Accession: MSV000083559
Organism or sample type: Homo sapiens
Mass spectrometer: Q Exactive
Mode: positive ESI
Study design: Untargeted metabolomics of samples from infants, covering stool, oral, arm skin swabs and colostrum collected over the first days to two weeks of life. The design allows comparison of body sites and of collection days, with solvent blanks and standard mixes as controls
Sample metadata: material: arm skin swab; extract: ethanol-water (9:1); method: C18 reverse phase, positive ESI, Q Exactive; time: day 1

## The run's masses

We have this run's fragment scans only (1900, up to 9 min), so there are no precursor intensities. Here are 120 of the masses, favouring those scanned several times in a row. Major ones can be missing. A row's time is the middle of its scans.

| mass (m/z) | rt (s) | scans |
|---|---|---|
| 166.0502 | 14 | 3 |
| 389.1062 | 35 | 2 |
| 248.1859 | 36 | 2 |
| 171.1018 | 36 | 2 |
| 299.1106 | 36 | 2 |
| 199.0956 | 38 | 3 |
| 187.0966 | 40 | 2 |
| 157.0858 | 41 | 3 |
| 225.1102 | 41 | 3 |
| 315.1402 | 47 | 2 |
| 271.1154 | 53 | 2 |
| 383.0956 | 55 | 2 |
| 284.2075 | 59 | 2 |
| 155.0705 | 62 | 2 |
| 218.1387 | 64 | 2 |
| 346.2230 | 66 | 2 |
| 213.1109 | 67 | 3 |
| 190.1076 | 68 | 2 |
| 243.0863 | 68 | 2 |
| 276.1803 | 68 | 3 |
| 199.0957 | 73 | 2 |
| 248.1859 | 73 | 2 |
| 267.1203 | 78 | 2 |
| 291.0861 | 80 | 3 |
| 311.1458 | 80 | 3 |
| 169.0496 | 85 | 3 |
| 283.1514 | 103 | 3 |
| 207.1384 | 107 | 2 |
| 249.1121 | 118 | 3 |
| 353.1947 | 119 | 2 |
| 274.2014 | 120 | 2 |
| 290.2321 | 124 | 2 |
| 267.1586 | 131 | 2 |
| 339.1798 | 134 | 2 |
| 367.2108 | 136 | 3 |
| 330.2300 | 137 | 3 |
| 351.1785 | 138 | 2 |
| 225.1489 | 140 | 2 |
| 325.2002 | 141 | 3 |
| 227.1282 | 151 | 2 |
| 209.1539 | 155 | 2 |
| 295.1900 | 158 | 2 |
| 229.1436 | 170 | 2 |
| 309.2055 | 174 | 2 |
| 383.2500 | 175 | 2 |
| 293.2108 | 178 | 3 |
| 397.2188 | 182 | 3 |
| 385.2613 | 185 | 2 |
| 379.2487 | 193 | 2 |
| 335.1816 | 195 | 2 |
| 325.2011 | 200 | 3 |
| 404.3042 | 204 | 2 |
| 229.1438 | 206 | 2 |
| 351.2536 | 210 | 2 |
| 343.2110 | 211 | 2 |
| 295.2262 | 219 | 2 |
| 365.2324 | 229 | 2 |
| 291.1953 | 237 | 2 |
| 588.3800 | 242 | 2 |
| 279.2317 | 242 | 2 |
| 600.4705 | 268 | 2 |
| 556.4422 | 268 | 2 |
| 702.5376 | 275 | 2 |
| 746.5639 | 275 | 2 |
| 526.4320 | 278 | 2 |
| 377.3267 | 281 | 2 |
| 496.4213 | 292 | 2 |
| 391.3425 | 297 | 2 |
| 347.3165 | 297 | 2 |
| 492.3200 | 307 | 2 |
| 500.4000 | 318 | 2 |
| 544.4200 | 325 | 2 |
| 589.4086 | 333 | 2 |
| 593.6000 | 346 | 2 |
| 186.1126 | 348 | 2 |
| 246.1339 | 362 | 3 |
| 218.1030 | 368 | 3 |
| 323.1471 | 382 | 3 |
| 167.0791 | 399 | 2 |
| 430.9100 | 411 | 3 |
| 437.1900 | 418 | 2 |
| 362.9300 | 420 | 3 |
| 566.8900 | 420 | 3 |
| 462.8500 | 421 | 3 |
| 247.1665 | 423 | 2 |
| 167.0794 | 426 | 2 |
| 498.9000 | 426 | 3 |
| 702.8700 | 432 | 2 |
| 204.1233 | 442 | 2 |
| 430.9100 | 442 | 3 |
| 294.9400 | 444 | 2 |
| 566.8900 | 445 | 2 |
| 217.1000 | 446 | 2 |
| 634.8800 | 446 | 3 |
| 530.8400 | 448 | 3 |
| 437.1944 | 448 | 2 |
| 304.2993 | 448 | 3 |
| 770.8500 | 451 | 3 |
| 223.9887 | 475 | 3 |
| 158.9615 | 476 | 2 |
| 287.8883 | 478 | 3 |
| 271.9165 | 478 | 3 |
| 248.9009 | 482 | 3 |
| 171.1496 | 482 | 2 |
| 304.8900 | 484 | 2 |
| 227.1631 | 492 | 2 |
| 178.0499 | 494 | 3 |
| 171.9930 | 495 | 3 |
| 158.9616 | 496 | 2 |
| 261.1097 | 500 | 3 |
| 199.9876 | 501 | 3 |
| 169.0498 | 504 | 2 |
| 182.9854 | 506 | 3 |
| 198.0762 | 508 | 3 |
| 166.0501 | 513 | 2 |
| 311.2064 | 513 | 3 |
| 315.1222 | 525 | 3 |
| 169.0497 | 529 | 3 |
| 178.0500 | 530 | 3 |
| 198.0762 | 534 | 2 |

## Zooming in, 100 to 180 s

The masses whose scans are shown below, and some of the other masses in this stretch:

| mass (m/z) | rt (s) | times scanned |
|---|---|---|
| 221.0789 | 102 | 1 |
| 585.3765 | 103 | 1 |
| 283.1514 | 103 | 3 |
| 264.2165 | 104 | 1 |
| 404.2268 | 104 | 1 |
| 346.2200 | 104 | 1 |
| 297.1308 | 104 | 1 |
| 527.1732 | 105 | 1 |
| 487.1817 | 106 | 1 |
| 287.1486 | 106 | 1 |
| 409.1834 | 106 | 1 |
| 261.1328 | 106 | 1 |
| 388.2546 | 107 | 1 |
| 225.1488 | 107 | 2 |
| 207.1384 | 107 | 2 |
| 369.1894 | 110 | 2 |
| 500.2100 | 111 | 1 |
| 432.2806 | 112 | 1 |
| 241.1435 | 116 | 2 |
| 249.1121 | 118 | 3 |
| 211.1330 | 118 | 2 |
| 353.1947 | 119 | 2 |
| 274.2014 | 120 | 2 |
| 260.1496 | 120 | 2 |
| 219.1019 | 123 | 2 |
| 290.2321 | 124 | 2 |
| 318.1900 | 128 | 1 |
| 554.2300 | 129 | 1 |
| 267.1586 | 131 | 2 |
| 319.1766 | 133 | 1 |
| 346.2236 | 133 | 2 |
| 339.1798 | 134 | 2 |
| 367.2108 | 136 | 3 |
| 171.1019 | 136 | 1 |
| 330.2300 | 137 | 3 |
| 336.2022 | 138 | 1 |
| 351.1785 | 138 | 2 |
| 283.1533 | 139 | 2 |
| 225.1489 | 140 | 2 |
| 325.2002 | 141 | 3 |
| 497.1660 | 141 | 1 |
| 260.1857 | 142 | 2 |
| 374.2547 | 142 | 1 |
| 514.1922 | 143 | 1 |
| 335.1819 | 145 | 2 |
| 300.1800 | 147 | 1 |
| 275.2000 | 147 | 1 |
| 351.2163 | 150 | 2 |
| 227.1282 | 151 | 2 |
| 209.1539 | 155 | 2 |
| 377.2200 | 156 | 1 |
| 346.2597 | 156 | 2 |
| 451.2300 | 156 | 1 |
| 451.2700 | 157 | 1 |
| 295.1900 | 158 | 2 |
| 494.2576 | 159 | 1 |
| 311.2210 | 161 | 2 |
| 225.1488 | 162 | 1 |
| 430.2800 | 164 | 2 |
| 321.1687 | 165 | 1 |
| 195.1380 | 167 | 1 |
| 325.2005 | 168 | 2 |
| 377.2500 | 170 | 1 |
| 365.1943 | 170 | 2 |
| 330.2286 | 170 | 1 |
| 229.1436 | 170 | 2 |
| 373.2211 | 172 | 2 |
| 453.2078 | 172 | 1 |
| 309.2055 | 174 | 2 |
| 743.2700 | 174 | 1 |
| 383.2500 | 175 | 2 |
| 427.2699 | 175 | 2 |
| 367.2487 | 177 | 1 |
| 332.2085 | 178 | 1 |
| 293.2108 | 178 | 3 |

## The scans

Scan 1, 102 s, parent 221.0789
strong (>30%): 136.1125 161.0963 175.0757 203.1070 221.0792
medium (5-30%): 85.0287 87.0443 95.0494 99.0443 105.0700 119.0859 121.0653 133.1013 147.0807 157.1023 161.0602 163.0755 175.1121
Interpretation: C10H14NaO4+; most likely C10H14O4 as [M+Na]+. No structure assigned. A better scan would help confirm this.
Peaks: 221.0792 C10H14NaO4+ precursor; 163.0755 C10H11O2+; 161.0602 C10H9O2+; 147.0807 C10H11O+; 121.0653 C8H9O+; 119.0859 C9H11+; 105.0700 C8H9+; 99.0443 C5H7O2+; 95.0494 C6H7O+; 87.0443 C4H7O2+; 85.0287 C4H5O2+

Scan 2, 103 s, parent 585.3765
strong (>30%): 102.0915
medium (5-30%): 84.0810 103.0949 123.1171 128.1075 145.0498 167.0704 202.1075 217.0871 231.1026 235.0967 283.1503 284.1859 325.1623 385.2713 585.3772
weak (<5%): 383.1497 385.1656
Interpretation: C30H53N2O9+; most likely C30H52N2O9 as [M+H]+. No structure assigned. A better scan would help confirm this.
Peaks: 585.3772 C30H53N2O9+ precursor; 385.2713 C20H37N2O5+; 325.1623 C12H25N2O8+; 284.1859 C15H26NO4+; 235.0967 C13H15O4+; 231.1026 C14H15O3+; 217.0871 C13H13O3+; 202.1075 C9H16NO4+; 167.0704 C9H11O3+; 145.0498 C6H9O4+; 128.1075 C7H14NO+; 123.1171 C9H15+; 102.0915 C5H12NO+; 84.0810 C5H10N+
Chance of each structure for C30H52N2O9 [M+H]+: CC1(C)CC(O)CC(C)(C)N1CCOC(=O)CCC(=O)OC1CC(C)(C)N(CCOC(=O)CCC(=O)O)C(C)(C)C1 (in silico) (10%); none of these (90%)

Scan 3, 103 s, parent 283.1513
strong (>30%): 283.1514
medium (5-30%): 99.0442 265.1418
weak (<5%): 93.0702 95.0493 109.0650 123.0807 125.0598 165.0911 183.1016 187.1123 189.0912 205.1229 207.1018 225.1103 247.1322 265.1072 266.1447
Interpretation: Mass differences fit H2O to 265.1418. Formula candidates: C13H24NaO5+, score 0.57. The first would be C13H24O5 as [M+Na]+. Assuming C13H24NaO5+: fragments: 265.1418 C13H22NaO4+, 225.1103 C10H18NaO4+, 205.1229 C13H17O2+, 187.1123 C13H15O+, 183.1016 C10H15O3+, 165.0911 C10H13O2+, 125.0598 C7H9O2+, 109.0650 C7H9O+, 99.0442 C5H7O2+, 95.0493 C6H7O+, 93.0702 C7H9+.

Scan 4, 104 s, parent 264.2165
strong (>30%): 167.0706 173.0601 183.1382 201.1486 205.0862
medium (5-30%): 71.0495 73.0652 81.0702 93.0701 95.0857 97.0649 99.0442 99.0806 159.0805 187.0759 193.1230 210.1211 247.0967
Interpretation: C13H30NO4+; most likely C13H26O4 as [M+NH4]+. No structure assigned.
Peaks: 201.1486 C11H21O3+; 183.1382 C11H19O2+; 99.0806 C6H11O+; 99.0442 C5H7O2+; 97.0649 C6H9O+; 95.0857 C7H11+; 93.0701 C7H9+; 81.0702 C6H9+; 73.0652 C4H9O+; 71.0495 C4H7O+

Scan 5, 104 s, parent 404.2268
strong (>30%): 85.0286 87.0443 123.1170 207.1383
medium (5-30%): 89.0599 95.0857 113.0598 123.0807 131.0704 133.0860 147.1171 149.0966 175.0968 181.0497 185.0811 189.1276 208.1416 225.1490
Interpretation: Tentatively CC(=O)C=C(O)C1=C(C)CC(OC2OC(CO)C(O)C(O)C2O)CC1(C)C or a related isomer (C19H30O8, [M+NH4]+). Likely class: Prenol lipids.
Peaks: 225.1490 C13H21O3+; 207.1383 C13H19O2+; 189.1276 C13H17O+; 185.0811 C9H13O4+; 181.0497 C9H9O4+; 175.0968 C8H15O4+; 149.0966 C10H13O+; 147.1171 C11H15+; 133.0860 C6H13O3+; 131.0704 C6H11O3+; 123.1170 C9H15+; 113.0598 C6H9O2+; 95.0857 C7H11+; 89.0599 C4H9O2+; 87.0443 C4H7O2+; 85.0286 C4H5O2+
Chance of each structure for C19H30O8 [M+NH4]+: CC(=O)C=C(O)C1=C(C)CC(OC2OC(CO)C(O)C(O)C2O)CC1(C)C (30%); CC(=O)C=CC12OC1(C)CC(OC1OC(CO)C(O)C(O)C1O)CC2(C)C (5%); Citroside A, CC(=O)C=C=C1C(C)(C)CC(O)CC1(C)OC1OC(CO)C(O)C(O)C1O (4%); none of these (61%)

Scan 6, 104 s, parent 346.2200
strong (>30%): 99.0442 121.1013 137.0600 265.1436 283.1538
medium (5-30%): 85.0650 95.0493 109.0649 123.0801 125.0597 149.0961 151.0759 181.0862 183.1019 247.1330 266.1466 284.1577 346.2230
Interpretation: Best ion formula, uncertain: C17H32NO6+.
Peaks: 346.2230 C17H32NO6+ precursor; 283.1538 C15H23O5+; 265.1436 C15H21O4+; 247.1330 C15H19O3+; 183.1019 C10H15O3+; 181.0862 C10H13O3+; 151.0759 C9H11O2+; 149.0961 C10H13O+; 137.0600 C8H9O2+; 125.0597 C7H9O2+; 109.0649 C7H9O+; 99.0442 C5H7O2+; 95.0493 C6H7O+; 85.0650 C5H9O+

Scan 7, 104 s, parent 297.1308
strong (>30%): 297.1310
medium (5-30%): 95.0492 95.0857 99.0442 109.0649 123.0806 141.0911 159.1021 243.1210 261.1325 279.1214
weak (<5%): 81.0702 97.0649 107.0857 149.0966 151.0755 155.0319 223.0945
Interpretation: C13H22NaO6+; most likely C13H22O6 as [M+Na]+. No structure assigned.
Peaks: 297.1310 C13H22NaO6+ precursor; 279.1214 C13H20NaO5+; 243.1210 C10H20NaO5+; 223.0945 C10H16NaO4+; 159.1021 C8H15O3+; 155.0319 C5H8NaO4+; 151.0755 C9H11O2+; 149.0966 C10H13O+; 141.0911 C8H13O2+; 109.0649 C7H9O+; 107.0857 C8H11+; 99.0442 C5H7O2+; 97.0649 C6H9O+; 95.0857 C7H11+; 95.0492 C6H7O+; 81.0702 C6H9+

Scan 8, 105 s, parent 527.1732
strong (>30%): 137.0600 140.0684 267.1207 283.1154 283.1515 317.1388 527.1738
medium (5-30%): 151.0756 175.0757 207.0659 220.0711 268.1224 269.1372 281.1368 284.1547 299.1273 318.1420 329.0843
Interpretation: Best ion formula, uncertain: C22H32NaO13+.
Peaks: 527.1738 C22H32NaO13+ precursor; 329.0843 C12H18NaO9+; 317.1388 C18H21O5+; 299.1273 C16H20NaO4+; 283.1515 C13H24NaO5+; 283.1154 C12H20NaO6+; 281.1368 C13H22NaO5+; 267.1207 C12H20NaO5+; 220.0711 C10H13NaO4+•; 207.0659 C11H11O4+; 175.0757 C11H11O2+; 151.0756 C9H11O2+; 137.0600 C8H9O2+

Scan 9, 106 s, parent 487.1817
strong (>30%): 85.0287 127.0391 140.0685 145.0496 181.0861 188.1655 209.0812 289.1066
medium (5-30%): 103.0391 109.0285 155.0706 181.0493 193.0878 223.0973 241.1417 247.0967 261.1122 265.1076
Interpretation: C22H31O12+; most likely C22H30O12 as [M+H]+. No structure assigned.
Peaks: 289.1066 C16H17O5+; 265.1076 C14H17O5+; 261.1122 C15H17O4+; 247.0967 C14H15O4+; 223.0973 C12H15O4+; 209.0812 C11H13O4+; 181.0861 C10H13O3+; 181.0493 C9H9O4+; 155.0706 C8H11O3+; 145.0496 C6H9O4+; 127.0391 C6H7O3+; 109.0285 C6H5O2+; 103.0391 C4H7O3+; 85.0287 C4H5O2+

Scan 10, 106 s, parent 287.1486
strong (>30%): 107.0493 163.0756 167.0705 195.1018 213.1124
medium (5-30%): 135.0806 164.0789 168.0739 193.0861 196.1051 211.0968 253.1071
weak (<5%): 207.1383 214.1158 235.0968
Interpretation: C14H23O6+; most likely C14H22O6 as [M+H]+. No structure assigned.
Peaks: 253.1071 C13H17O5+; 213.1124 C11H17O4+; 211.0968 C11H15O4+; 195.1018 C11H15O3+; 193.0861 C11H13O3+; 167.0705 C9H11O3+; 135.0806 C9H11O+; 107.0493 C7H7O+
Chance of each structure for C14H22O6 [M+H]+: COc1cc(CCCO)cc(OC)c1OC(CO)CO (14%); none of these (86%)

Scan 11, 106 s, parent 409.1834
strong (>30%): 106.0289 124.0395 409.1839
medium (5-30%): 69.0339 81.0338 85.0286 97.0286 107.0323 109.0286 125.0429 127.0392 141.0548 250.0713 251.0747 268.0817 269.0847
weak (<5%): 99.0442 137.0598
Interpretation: Appears at about the same time as scan 5, and together they fit one molecule, C19H30O8, as [M+NH4]+ there and [M+Na]+ here. Without that clue: Composition C16H34KO9+; not identified further. Another ion of the same compound would help confirm this. Much of the strong signal is not assigned to this ion.

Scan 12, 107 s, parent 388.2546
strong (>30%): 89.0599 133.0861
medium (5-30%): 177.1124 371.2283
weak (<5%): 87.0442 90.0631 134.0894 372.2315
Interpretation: [M+NH4]+ of C16H34O9, probably Octaethylene glycol, OCCOCCOCCOCCOCCOCCOCCOCCO.
Peaks: 371.2283 C16H35O9+; 177.1124 C8H17O4+; 133.0861 C6H13O3+; 89.0599 C4H9O2+
Chance of each structure for C16H34O9 [M+NH4]+: Octaethylene glycol, OCCOCCOCCOCCOCCOCCOCCOCCO (90%); none of these (10%)

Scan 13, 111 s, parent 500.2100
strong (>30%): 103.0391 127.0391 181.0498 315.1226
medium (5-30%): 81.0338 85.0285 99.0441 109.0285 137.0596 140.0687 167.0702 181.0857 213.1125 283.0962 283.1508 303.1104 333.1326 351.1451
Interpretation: C23H34NO11+; most likely C23H30O11 as [M+NH4]+. No structure assigned.
Peaks: 351.1451 C18H23O7+; 333.1326 C18H21O6+; 303.1104 C16H17NO5+•; 213.1125 C11H17O4+; 181.0857 C10H13O3+; 181.0498 C9H9O4+; 167.0702 C9H11O3+; 137.0596 C8H9O2+; 127.0391 C6H7O3+; 109.0285 C6H5O2+; 103.0391 C4H7O3+; 99.0441 C5H7O2+; 85.0285 C4H5O2+; 81.0338 C5H5O+

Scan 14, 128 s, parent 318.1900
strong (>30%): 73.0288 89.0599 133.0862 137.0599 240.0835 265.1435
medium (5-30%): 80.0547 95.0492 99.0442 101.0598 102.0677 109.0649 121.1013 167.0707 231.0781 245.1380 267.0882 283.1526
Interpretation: C15H28NO6+; most likely C15H24O6 as [M+NH4]+. No structure assigned. A better scan would help confirm this.
Peaks: 265.1435 C15H21O4+; 245.1380 C12H21O5+; 167.0707 C9H11O3+; 137.0599 C8H9O2+; 133.0862 C6H13O3+; 109.0649 C7H9O+; 101.0598 C5H9O2+; 99.0442 C5H7O2+; 95.0492 C6H7O+; 89.0599 C4H9O2+; 73.0288 C3H5O2+

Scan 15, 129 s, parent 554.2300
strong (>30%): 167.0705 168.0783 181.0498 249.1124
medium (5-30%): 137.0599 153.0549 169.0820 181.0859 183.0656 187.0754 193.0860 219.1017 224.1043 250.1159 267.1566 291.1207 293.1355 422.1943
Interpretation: Likely Rebastinib, CNC(=O)c1cc(Oc2ccc(NC(=O)Nc3cc(C(C)(C)C)nn3-c3ccc4ncccc4c3)c(F)c2)ccn1 or a close isomer (C30H28FN7O3, [M+H]+).
Peaks: 291.1207 C12H15N6O3+; 224.1043 C10H14N3O3+; 193.0860 C11H13O3+; 187.0754 C12H11O2+; 181.0859 C10H13O3+; 168.0783 C4H11FN3O3+; 167.0705 C9H11O3+; 153.0549 C8H9O3+; 137.0599 C8H9O2+

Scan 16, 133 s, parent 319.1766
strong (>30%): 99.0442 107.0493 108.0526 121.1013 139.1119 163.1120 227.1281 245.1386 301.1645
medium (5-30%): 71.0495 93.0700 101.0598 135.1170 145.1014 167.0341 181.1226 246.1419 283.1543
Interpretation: C15H27O7+; most likely C15H26O7 as [M+H]+. No structure assigned.
Peaks: 301.1645 C15H25O6+; 283.1543 C15H23O5+; 245.1386 C12H21O5+; 227.1281 C12H19O4+; 181.1226 C11H17O2+; 167.0341 C8H7O4+; 163.1120 C11H15O+; 145.1014 C11H13+; 139.1119 C9H15O+; 135.1170 C10H15+; 107.0493 C7H7O+; 101.0598 C5H9O2+; 99.0442 C5H7O2+; 93.0700 C7H9+; 71.0495 C4H7O+

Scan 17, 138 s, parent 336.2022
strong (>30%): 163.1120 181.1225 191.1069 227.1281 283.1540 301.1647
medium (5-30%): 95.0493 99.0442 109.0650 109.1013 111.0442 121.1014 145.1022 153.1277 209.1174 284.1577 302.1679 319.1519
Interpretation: Tentatively the lipid MG 12:2;O3 (C15H26O7, [M+NH4]+).
Peaks: 301.1647 C15H25O6+; 283.1540 C15H23O5+; 227.1281 C12H19O4+; 209.1174 C12H17O3+; 191.1069 C12H15O2+; 181.1225 C11H17O2+; 163.1120 C11H15O+; 153.1277 C10H17O+; 145.1022 C11H13+; 111.0442 C6H7O2+; 109.1013 C8H13+; 109.0650 C7H9O+; 99.0442 C5H7O2+; 95.0493 C6H7O+

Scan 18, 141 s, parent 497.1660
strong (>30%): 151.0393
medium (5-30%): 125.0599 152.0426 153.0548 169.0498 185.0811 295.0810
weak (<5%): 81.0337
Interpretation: Tentatively COc1cc(C(=O)OCC2OC(Oc3cc(OC)c(OC)c(OC)c3)C(O)C(O)C2O)ccc1O or a related isomer (C23H28O12, [M+H]+). Likely class: Tannins.
Peaks: 295.0810 C14H15O7+; 185.0811 C9H13O4+; 169.0498 C8H9O4+; 153.0548 C8H9O3+; 151.0393 C8H7O3+; 125.0599 C7H9O2+

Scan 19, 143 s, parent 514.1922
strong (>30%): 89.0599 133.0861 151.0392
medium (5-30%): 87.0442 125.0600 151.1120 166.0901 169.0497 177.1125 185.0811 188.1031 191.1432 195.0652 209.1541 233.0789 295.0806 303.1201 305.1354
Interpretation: Appears at about the same time as scan 18, and together they fit one molecule, C23H28O12, as [M+H]+ there and [M+NH4]+ here. Tentatively COc1cc(C(=O)OCC2OC(Oc3cc(OC)c(OC)c(OC)c3)C(O)C(O)C2O)ccc1O or a related isomer (C23H28O12, [M+NH4]+).
Peaks: 295.0806 C14H15O7+; 209.1541 C13H21O2+; 195.0652 C10H11O4+; 191.1432 C13H19O+; 185.0811 C9H13O4+; 177.1125 C8H17O4+; 169.0497 C8H9O4+; 151.1120 C10H15O+; 151.0392 C8H7O3+; 133.0861 C6H13O3+; 125.0600 C7H9O2+; 89.0599 C4H9O2+; 87.0442 C4H7O2+

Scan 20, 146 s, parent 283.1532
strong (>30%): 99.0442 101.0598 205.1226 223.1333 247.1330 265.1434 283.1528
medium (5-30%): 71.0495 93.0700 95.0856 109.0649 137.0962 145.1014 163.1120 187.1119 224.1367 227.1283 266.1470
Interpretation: Composition C15H23O5+; not identified further.
Peaks: 283.1528 C15H23O5+ precursor; 265.1434 C15H21O4+; 247.1330 C15H19O3+; 227.1283 C12H19O4+; 223.1333 C13H19O3+; 205.1226 C13H17O2+; 187.1119 C13H15O+; 163.1120 C11H15O+; 145.1014 C11H13+; 137.0962 C9H13O+; 109.0649 C7H9O+; 101.0598 C5H9O2+; 99.0442 C5H7O2+; 95.0856 C7H11+; 93.0700 C7H9+; 71.0495 C4H7O+

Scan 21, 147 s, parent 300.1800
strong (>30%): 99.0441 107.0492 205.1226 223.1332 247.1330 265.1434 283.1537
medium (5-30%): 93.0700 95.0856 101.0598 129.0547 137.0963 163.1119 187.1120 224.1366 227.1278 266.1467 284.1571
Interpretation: C15H26NO5+; most likely C15H22O5 as [M+NH4]+. No structure assigned.
Peaks: 283.1537 C15H23O5+; 265.1434 C15H21O4+; 247.1330 C15H19O3+; 227.1278 C12H19O4+; 223.1332 C13H19O3+; 205.1226 C13H17O2+; 187.1120 C13H15O+; 163.1119 C11H15O+; 137.0963 C9H13O+; 129.0547 C6H9O3+; 107.0492 C7H7O+; 101.0598 C5H9O2+; 99.0441 C5H7O2+; 95.0856 C7H11+; 93.0700 C7H9+

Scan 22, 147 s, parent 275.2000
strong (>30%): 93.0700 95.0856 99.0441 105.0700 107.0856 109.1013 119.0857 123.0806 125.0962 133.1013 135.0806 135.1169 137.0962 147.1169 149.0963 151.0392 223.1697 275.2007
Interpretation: Composition C18H27O2+; not identified further.
Peaks: 275.2007 C18H27O2+ precursor; 223.1697 C14H23O2+; 149.0963 C10H13O+; 147.1169 C11H15+; 137.0962 C9H13O+; 135.1169 C10H15+; 135.0806 C9H11O+; 133.1013 C10H13+; 119.0857 C9H11+; 109.1013 C8H13+; 107.0856 C8H11+; 105.0700 C8H9+; 99.0441 C5H7O2+; 95.0856 C7H11+; 93.0700 C7H9+

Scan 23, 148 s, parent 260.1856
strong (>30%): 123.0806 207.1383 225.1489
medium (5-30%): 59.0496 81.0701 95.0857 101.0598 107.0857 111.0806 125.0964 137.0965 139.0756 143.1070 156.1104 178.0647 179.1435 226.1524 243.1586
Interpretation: C13H26NO4+; most likely C13H22O4 as [M+NH4]+. No structure assigned.
Peaks: 243.1586 C13H23O4+; 225.1489 C13H21O3+; 207.1383 C13H19O2+; 179.1435 C12H19O+; 143.1070 C8H15O2+; 139.0756 C8H11O2+; 137.0965 C9H13O+; 111.0806 C7H11O+; 107.0857 C8H11+; 101.0598 C5H9O2+; 95.0857 C7H11+; 81.0701 C6H9+; 59.0496 C3H7O+
Chance of each structure for C13H22O4 [M+NH4]+: CC1(C)OC2(C)CCC1(O)OC21CCCCO1 (7%); CC1OC2(C)CC3OCCCC3OC2CC1O (7%); none of these (86%)

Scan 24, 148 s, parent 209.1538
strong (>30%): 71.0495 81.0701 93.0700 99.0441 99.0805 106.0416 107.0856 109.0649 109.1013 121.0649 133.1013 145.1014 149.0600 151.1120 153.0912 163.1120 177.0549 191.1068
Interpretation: C13H21O2+; most likely C13H20O2 as [M+H]+. No structure assigned.
Peaks: 163.1120 C11H15O+; 153.0912 C9H13O2+; 151.1120 C10H15O+; 145.1014 C11H13+; 133.1013 C10H13+; 121.0649 C8H9O+; 109.1013 C8H13+; 109.0649 C7H9O+; 107.0856 C8H11+; 106.0416 C7H6O+•; 99.0805 C6H11O+; 99.0441 C5H7O2+; 93.0700 C7H9+; 81.0701 C6H9+; 71.0495 C4H7O+

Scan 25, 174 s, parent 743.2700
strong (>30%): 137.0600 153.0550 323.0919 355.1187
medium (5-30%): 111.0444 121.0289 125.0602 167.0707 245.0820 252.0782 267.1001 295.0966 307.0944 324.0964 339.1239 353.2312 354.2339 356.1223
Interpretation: By mass alone: 125.0602 C7H9O2+.

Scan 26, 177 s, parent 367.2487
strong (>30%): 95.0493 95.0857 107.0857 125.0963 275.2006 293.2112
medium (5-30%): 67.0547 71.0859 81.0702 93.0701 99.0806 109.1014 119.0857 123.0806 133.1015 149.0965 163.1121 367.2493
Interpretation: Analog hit: FA 18:2;O3 | [M+H-H2O]+ | delta +56.0262 | +C3H4O. That gives C21H35O5+. The formula is firmer than the structure.
Peaks: 367.2493 C21H35O5+ precursor; 293.2112 C18H29O3+; 275.2006 C18H27O2+; 163.1121 C11H15O+; 149.0965 C10H13O+; 133.1015 C10H13+; 119.0857 C9H11+; 109.1014 C8H13+; 107.0857 C8H11+; 95.0857 C7H11+; 95.0493 C6H7O+; 93.0701 C7H9+; 81.0702 C6H9+; 67.0547 C5H7+

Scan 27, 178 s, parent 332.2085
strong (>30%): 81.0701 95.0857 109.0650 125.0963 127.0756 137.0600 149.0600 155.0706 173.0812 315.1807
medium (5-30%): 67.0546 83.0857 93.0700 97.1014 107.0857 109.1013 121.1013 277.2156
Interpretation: C16H30NO6+; most likely C16H26O6 as [M+NH4]+. No structure assigned.
Peaks: 315.1807 C16H27O6+; 173.0812 C8H13O4+; 155.0706 C8H11O3+; 149.0600 C9H9O2+; 137.0600 C8H9O2+; 127.0756 C7H11O2+; 109.1013 C8H13+; 109.0650 C7H9O+; 107.0857 C8H11+; 97.1014 C7H13+; 95.0857 C7H11+; 93.0700 C7H9+; 83.0857 C6H11+; 81.0701 C6H9+; 67.0546 C5H7+

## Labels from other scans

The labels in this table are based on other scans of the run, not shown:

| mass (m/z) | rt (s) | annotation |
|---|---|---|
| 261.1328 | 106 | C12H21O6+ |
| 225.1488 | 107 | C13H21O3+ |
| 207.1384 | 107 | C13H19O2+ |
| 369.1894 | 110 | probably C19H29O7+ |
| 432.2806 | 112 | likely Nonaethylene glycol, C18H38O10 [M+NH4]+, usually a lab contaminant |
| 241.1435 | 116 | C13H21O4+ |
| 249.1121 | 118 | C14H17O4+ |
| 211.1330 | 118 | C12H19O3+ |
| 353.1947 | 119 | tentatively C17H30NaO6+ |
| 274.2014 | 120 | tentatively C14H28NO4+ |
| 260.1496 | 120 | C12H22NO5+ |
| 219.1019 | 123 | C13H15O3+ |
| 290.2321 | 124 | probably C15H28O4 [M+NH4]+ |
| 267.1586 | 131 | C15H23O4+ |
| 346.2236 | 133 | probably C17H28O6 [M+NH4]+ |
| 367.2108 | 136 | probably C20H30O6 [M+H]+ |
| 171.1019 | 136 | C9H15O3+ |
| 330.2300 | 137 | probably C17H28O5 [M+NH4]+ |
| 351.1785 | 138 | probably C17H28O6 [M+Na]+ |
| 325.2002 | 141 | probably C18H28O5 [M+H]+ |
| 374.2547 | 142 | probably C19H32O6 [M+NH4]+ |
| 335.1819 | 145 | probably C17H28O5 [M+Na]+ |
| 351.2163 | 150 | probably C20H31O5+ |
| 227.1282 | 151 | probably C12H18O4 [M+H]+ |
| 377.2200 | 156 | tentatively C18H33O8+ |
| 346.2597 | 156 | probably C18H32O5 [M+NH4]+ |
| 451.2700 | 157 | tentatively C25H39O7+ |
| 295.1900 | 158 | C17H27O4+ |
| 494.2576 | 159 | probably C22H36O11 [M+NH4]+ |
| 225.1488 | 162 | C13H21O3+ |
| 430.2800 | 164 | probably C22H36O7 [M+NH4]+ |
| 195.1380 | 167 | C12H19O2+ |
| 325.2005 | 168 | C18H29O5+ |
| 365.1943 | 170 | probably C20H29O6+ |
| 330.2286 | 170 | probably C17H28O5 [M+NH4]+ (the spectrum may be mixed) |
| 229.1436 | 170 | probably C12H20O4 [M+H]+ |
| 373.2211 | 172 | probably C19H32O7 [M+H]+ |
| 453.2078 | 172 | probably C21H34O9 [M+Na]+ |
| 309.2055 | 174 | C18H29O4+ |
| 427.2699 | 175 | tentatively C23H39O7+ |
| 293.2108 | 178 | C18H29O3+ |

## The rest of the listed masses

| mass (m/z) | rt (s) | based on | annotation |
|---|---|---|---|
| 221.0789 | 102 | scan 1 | probably C10H14O4 [M+Na]+ |
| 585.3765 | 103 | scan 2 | probably C30H52N2O9 [M+H]+ |
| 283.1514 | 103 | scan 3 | no label |
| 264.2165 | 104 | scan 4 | probably C13H26O4 [M+NH4]+ |
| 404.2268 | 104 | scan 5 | tentatively CC(=O)C=C(O)C1=C(C)CC(OC2OC(CO)C(O)C(O)C2O)CC1(C)C or an isomer, C19H30O8 [M+NH4]+ |
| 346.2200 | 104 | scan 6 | tentatively C17H32NO6+ |
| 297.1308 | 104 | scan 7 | probably C13H22O6 [M+Na]+ |
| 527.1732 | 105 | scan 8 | tentatively C22H32NaO13+ |
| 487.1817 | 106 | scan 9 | probably C22H30O12 [M+H]+ |
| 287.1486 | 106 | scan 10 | probably C14H22O6 [M+H]+ |
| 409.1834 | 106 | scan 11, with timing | probably [M+K]+ of the molecule that gives 388.2546 (likely Octaethylene glycol), usually a lab contaminant |
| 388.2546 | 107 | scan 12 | likely Octaethylene glycol, C16H34O9 [M+NH4]+, usually a lab contaminant |
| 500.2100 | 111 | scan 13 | probably C23H30O11 [M+NH4]+ |
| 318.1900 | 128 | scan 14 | probably C15H24O6 [M+NH4]+ |
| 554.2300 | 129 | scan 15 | likely Rebastinib or an isomer, C30H28FN7O3 [M+H]+ |
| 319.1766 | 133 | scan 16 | probably C15H26O7 [M+H]+ |
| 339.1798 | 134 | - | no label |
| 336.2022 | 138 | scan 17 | tentatively MG 12:2;O3, C15H26O7 [M+NH4]+ |
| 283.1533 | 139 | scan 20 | C15H23O5+ |
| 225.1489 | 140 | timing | probably [M+H-H2O]+ of the molecule that gives 260.1857 (C13H22O4) |
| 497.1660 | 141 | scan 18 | tentatively COc1cc(C(=O)OCC2OC(Oc3cc(OC)c(OC)c(OC)c3)C(O)C(O)C2O)ccc1O or an isomer, C23H28O12 [M+H]+ |
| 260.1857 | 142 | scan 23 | probably C13H22O4 [M+NH4]+ |
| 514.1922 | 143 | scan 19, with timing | probably [M+NH4]+ of the molecule that gives 497.1660 (C23H28O12) |
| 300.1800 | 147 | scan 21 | probably C15H22O5 [M+NH4]+ |
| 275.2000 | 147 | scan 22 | C18H27O2+ |
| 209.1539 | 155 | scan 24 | probably C13H20O2 [M+H]+ |
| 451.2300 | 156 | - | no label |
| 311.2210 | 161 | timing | probably [M+H-H2O]+ of the molecule that gives 346.2597 (C18H32O5) |
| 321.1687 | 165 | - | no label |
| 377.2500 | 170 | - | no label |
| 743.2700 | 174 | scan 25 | no label |
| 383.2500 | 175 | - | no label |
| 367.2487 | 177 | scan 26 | C21H35O5+ |
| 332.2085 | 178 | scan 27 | probably C16H26O6 [M+NH4]+ |

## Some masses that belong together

- At 107 s, 2 masses probably come from one molecule, likely Octaethylene glycol (C16H34O9), usually a lab contaminant: 388.2546 [M+NH4]+ and 409.1834 [M+K]+.
- At 141 s, 2 masses probably come from one molecule, tentatively COc1cc(C(=O)OCC2OC(Oc3cc(OC)c(OC)c(OC)c3)C(O)C(O)C2O)ccc1O or an isomer (C23H28O12): 497.1660 [M+H]+ and 514.1922 [M+NH4]+.
- At 142 s, 2 masses probably come from one molecule, C13H22O4: 260.1857 [M+NH4]+ and 225.1489 [M+H-H2O]+.
- At 156 s, 2 masses probably come from one molecule, C18H32O5: 346.2597 [M+NH4]+ and 311.2210 [M+H-H2O]+.